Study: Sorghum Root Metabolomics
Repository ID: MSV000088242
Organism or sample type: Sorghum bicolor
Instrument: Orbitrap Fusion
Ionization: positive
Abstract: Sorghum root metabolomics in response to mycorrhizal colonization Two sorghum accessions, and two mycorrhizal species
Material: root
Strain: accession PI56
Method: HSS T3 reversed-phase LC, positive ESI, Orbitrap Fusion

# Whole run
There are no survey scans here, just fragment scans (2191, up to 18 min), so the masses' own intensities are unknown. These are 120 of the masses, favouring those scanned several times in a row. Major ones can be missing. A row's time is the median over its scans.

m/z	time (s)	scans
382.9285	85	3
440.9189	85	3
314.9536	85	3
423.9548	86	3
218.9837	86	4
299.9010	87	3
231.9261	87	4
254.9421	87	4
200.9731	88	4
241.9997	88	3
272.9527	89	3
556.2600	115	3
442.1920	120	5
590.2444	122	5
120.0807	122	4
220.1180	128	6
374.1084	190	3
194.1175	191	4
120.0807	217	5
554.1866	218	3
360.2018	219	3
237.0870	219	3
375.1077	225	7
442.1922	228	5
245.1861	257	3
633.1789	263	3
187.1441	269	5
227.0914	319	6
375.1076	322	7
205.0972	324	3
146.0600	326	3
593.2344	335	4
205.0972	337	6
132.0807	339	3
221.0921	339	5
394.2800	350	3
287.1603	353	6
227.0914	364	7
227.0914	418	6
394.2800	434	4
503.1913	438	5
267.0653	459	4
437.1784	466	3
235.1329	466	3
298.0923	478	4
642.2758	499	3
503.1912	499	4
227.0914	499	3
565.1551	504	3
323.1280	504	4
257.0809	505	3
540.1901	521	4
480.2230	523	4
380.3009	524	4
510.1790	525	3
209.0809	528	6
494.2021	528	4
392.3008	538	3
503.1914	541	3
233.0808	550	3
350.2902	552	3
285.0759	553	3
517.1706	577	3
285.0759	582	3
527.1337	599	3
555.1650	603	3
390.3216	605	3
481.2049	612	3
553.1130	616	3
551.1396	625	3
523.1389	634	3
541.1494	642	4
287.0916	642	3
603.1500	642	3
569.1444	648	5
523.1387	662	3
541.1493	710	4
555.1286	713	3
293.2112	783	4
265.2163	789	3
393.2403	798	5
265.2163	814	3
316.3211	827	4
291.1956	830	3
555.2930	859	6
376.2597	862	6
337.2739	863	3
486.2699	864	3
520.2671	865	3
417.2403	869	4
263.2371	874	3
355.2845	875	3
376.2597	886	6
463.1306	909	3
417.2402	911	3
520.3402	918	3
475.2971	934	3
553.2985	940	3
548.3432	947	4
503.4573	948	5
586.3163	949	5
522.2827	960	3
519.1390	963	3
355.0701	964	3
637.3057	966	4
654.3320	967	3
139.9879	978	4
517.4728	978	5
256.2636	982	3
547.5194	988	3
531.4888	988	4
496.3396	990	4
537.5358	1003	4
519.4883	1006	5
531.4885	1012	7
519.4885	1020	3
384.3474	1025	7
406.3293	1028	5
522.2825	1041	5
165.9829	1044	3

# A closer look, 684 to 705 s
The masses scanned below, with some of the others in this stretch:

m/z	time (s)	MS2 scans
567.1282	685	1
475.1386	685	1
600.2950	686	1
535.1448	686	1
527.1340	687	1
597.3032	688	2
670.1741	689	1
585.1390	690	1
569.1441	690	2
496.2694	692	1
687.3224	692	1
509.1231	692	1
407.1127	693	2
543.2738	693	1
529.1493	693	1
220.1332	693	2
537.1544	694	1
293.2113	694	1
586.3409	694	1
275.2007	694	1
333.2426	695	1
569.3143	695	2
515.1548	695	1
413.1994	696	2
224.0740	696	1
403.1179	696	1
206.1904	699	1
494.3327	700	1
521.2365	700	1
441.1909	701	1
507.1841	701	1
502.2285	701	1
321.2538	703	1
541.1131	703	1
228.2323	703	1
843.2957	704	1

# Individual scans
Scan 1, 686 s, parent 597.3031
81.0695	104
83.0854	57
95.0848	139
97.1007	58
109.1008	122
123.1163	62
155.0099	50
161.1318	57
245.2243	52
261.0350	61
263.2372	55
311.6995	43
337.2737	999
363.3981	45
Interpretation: The ion is C27H50O12P+.

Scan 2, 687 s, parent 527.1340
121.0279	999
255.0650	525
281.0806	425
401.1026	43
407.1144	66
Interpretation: Ion formula probably C30H23O9+.
Peaks: 281.0806: C17H13O4+ | 255.0650: C15H11O4+ | 121.0279: C7H5O2+

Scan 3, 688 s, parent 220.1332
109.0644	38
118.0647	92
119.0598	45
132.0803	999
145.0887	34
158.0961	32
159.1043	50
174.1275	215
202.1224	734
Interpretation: Likely formula C13H17NO2 ([M+H]+, ion C13H18NO2+).
Peaks: 202.1224: C13H16NO+ | 174.1275: C12H16N+ | 132.0803: C9H10N+ | 118.0647: C8H8N+

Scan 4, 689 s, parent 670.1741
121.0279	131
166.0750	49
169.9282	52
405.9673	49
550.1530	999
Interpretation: Ranked ion formulas (unconfirmed): C30H33NNaO15+, score 0.52. Top candidate: [M+Na]+ of C30H33NO15.

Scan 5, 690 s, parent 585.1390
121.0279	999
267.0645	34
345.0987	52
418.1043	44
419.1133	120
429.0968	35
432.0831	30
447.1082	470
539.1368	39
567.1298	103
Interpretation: Ion formula probably C32H25O11+.
Peaks: 121.0279: C7H5O2+

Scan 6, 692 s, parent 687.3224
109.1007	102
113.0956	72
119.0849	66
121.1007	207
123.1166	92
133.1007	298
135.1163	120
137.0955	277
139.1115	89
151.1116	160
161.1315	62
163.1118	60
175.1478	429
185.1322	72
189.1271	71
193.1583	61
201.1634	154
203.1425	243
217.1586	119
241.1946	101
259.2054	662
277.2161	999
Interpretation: Ranked ion formulas (unconfirmed): C33H51O15+, score 0.86. Top candidate: [M+H]+ of C33H50O15. If C33H51O15+: fragments: 277.2161 C18H29O2+, 259.2054 C18H27O+, 241.1946 C18H25+, 217.1586 C15H21O+, 203.1425 C14H19O+, 201.1634 C15H21+, 193.1583 C13H21O+, 189.1271 C13H17O+, 185.1322 C14H17+, 175.1478 C13H19+, 163.1118 C11H15O+, 161.1315 C12H17+, 151.1116 C10H15O+, 139.1115 C9H15O+, 137.0955 C9H13O+, 135.1163 C10H15+, 133.1007 C10H13+, 123.1166 C9H15+, 121.1007 C9H13+, 119.0849 C9H11+, 113.0956 C7H13O+, 109.1007 C8H13+.

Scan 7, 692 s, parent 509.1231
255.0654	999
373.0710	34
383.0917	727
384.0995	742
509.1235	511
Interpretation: Ion formula probably C30H21O8+. Another ion of the same compound would help confirm this.

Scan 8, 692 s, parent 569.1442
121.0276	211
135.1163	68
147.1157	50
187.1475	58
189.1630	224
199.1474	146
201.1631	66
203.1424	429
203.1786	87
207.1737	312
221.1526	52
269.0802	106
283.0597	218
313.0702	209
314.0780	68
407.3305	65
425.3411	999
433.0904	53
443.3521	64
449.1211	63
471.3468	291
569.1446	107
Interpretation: Ion formula probably C32H25O10+. This scan alone may not settle the call.

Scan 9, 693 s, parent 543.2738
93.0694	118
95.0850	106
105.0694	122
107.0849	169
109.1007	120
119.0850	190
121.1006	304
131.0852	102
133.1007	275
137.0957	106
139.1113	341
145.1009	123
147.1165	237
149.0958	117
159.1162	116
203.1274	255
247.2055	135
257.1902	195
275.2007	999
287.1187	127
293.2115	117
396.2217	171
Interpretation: Small ions: 159.1162 C12H15+, 149.0958 C10H13O+, 147.1165 C11H15+, 145.1009 C11H13+, 139.1113 C9H15O+, 137.0957 C9H13O+, 133.1007 C10H13+, 131.0852 C10H11+, 121.1006 C9H13+, 119.0850 C9H11+, 109.1007 C8H13+, 107.0849 C8H11+, 105.0694 C8H9+, 95.0850 C7H11+, 93.0694 C7H9+.

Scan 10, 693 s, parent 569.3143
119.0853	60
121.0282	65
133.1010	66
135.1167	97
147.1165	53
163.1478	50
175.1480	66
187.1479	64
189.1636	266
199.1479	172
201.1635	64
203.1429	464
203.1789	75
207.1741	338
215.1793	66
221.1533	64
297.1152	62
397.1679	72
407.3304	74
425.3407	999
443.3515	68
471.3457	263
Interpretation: Likely formula C30H48O8S ([M+H]+, ion C30H49O8S+).
Peaks: 471.3457: C30H47O4+ | 443.3515: C29H47O3+ | 425.3407: C29H45O2+ | 407.3304: C29H43O+ | 297.1152: C15H21O4S+ | 221.1533: C14H21O2+ | 215.1793: C16H23+ | 207.1741: C14H23O+ | 203.1789: C15H23+ | 203.1429: C14H19O+ | 201.1635: C15H21+ | 199.1479: C15H19+ | 189.1636: C14H21+ | 187.1479: C14H19+ | 175.1480: C13H19+ | 163.1478: C12H19+ | 147.1165: C11H15+ | 135.1167: C10H15+ | 133.1010: C10H13+ | 121.0282: C7H5O2+ | 119.0853: C9H11+

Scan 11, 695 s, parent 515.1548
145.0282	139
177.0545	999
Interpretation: Ion formula probably C26H27O11+. Class: Cinnamic acids and derivatives.
Possible structures for C26H28O12 [M+H-H2O]+ (probability): COc1cc(C=CC(=O)OC2C(O)C(O)C(O)C(OC(=O)C=Cc3ccc(O)c(OC)c3)C2O)ccc1O, p=0.09 | COc1cc(C=CC(=O)OC2C(O)C(O)C(OC(=O)C=Cc3ccc(O)c(OC)c3)C(O)C2O)ccc1O, p=0.06 | none of these, p=0.85
Peaks: 177.0545: C10H9O3+ | 145.0282: C9H5O2+

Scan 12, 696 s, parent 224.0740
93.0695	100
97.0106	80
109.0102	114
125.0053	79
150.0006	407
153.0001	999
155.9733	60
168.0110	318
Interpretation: Likely formula C11H13NO2S ([M+H]+, ion C11H14NO2S+). Class: Benzothiazoles.
Possible structures for C11H13NO2S [M+H]+ (probability): 2-butyl-1-oxo-1,2-benzothiazol-3-one, CCCCN1C(=O)c2ccccc2S1=O, p=0.13 | 2-tert-butyl-1-oxo-1,2-benzothiazol-3-one, CC(C)(C)N1C(=O)c2ccccc2S1=O, p=0.05 | none of these, p=0.82
Peaks: 168.0110: C7H6NO2S+ | 153.0001: C7H5O2S+ | 150.0006: C7H4NOS+ | 125.0053: C6H5OS+ | 109.0102: C6H5S+ | 97.0106: C5H5S+ | 93.0695: C7H9+

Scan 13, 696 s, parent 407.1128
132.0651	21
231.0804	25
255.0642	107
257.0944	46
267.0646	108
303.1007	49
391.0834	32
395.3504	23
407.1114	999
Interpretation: Mass differences fit C6H8O6 to 231.0804. Small ions: 132.0651 C5H10NO3+.

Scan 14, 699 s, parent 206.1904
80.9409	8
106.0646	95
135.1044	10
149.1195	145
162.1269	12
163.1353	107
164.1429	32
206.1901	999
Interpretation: Likely formula C14H23N ([M+H]+, ion C14H24N+).
Peaks: 206.1901: precursor | 164.1429: C11H18N+ | 163.1353: C11H17N+• | 162.1269: C11H16N+ | 149.1195: C10H15N+• | 106.0646: C7H8N+

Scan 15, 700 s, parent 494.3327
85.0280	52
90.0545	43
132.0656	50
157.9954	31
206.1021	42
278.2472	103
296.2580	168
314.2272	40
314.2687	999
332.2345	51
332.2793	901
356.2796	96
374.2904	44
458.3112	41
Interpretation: Likely formula C24H47NO9 ([M+H]+, ion C24H48NO9+). Class: Fatty Acyls.
Peaks: 332.2793: C18H38NO4+ | 314.2687: C18H36NO3+ | 296.2580: C18H34NO2+ | 206.1021: C8H16NO5+ | 132.0656: C5H10NO3+ | 90.0545: C3H8NO2+ | 85.0280: C4H5O2+

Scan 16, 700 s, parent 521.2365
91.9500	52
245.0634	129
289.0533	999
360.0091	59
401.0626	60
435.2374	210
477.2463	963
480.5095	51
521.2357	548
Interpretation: Likely formula C25H38O10 ([M+Na]+, ion C25H38NaO10+).

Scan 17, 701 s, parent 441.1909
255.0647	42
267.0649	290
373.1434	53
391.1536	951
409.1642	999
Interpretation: Likely formula C25H28O7 ([M+H]+, ion C25H29O7+).
Peaks: 409.1642: C24H25O6+ | 391.1536: C24H23O5+ | 267.0649: C16H11O4+ | 255.0647: C15H11O4+

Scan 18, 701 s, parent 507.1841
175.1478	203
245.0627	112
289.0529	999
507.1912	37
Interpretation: Ion formula probably C23H32NaO11+.
Peaks: 289.0529: C9H14NaO9+ | 245.0627: C8H14NaO7+ | 175.1478: C13H19+

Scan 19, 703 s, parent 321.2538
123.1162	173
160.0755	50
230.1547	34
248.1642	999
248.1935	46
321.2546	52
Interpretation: Likely formula C19H32N2O2 ([M+H]+, ion C19H33N2O2+).
Peaks: 321.2546: precursor | 248.1642: C15H22NO2+ | 160.0755: C10H10NO+ | 123.1162: C9H15+

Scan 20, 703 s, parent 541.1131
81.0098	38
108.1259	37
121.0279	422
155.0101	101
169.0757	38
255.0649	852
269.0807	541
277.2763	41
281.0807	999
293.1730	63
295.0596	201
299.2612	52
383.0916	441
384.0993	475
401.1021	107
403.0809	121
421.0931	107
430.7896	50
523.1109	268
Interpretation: Ion formula probably C30H21O10+.
Peaks: 403.0809: C23H15O7+ | 295.0596: C17H11O5+ | 281.0807: C17H13O4+ | 269.0807: C16H13O4+ | 255.0649: C15H11O4+ | 121.0279: C7H5O2+

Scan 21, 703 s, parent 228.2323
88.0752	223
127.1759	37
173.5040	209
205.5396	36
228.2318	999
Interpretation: The ion is C14H30NO+. This scan alone may not settle the call.

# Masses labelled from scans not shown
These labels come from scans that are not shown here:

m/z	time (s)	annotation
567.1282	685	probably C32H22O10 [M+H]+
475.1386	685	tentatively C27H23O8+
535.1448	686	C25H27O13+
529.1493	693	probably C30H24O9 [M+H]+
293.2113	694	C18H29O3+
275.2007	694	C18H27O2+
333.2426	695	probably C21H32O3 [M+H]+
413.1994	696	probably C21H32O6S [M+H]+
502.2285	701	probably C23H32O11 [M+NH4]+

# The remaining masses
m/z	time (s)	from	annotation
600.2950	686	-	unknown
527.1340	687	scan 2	tentatively C30H23O9+
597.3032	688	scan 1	probably C27H50O12P+
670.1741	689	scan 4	unknown
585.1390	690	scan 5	tentatively C32H25O11+
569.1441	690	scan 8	tentatively C32H25O10+
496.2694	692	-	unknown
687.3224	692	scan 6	unknown
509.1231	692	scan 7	tentatively C30H21O8+
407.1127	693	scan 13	unknown
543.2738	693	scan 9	unknown
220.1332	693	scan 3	probably C13H17NO2 [M+H]+
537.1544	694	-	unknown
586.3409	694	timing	probably [M+NH4]+ of the molecule that gives 569.3143 (C30H48O8S)
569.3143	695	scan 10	probably C30H48O8S [M+H]+
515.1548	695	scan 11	tentatively C26H27O11+
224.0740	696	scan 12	probably C11H13NO2S [M+H]+
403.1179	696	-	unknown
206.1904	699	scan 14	probably C14H23N [M+H]+
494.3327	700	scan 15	probably C24H47NO9 [M+H]+
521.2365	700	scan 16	probably C25H38O10 [M+Na]+
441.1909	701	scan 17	probably C25H28O7 [M+H]+
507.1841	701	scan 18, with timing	probably [M+Na]+ of the molecule that gives 502.2285 (C23H32O11)
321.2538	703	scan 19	probably C19H32N2O2 [M+H]+
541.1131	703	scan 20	tentatively C30H21O10+
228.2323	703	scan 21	probably C14H30NO+
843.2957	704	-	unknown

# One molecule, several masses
- At 695 s, 2 masses probably come from one molecule, C30H48O8S: 569.3143 [M+H]+ and 586.3409 [M+NH4]+.
- At 701 s, 2 masses probably come from one molecule, C23H32O11: 502.2285 [M+NH4]+ and 507.1841 [M+Na]+.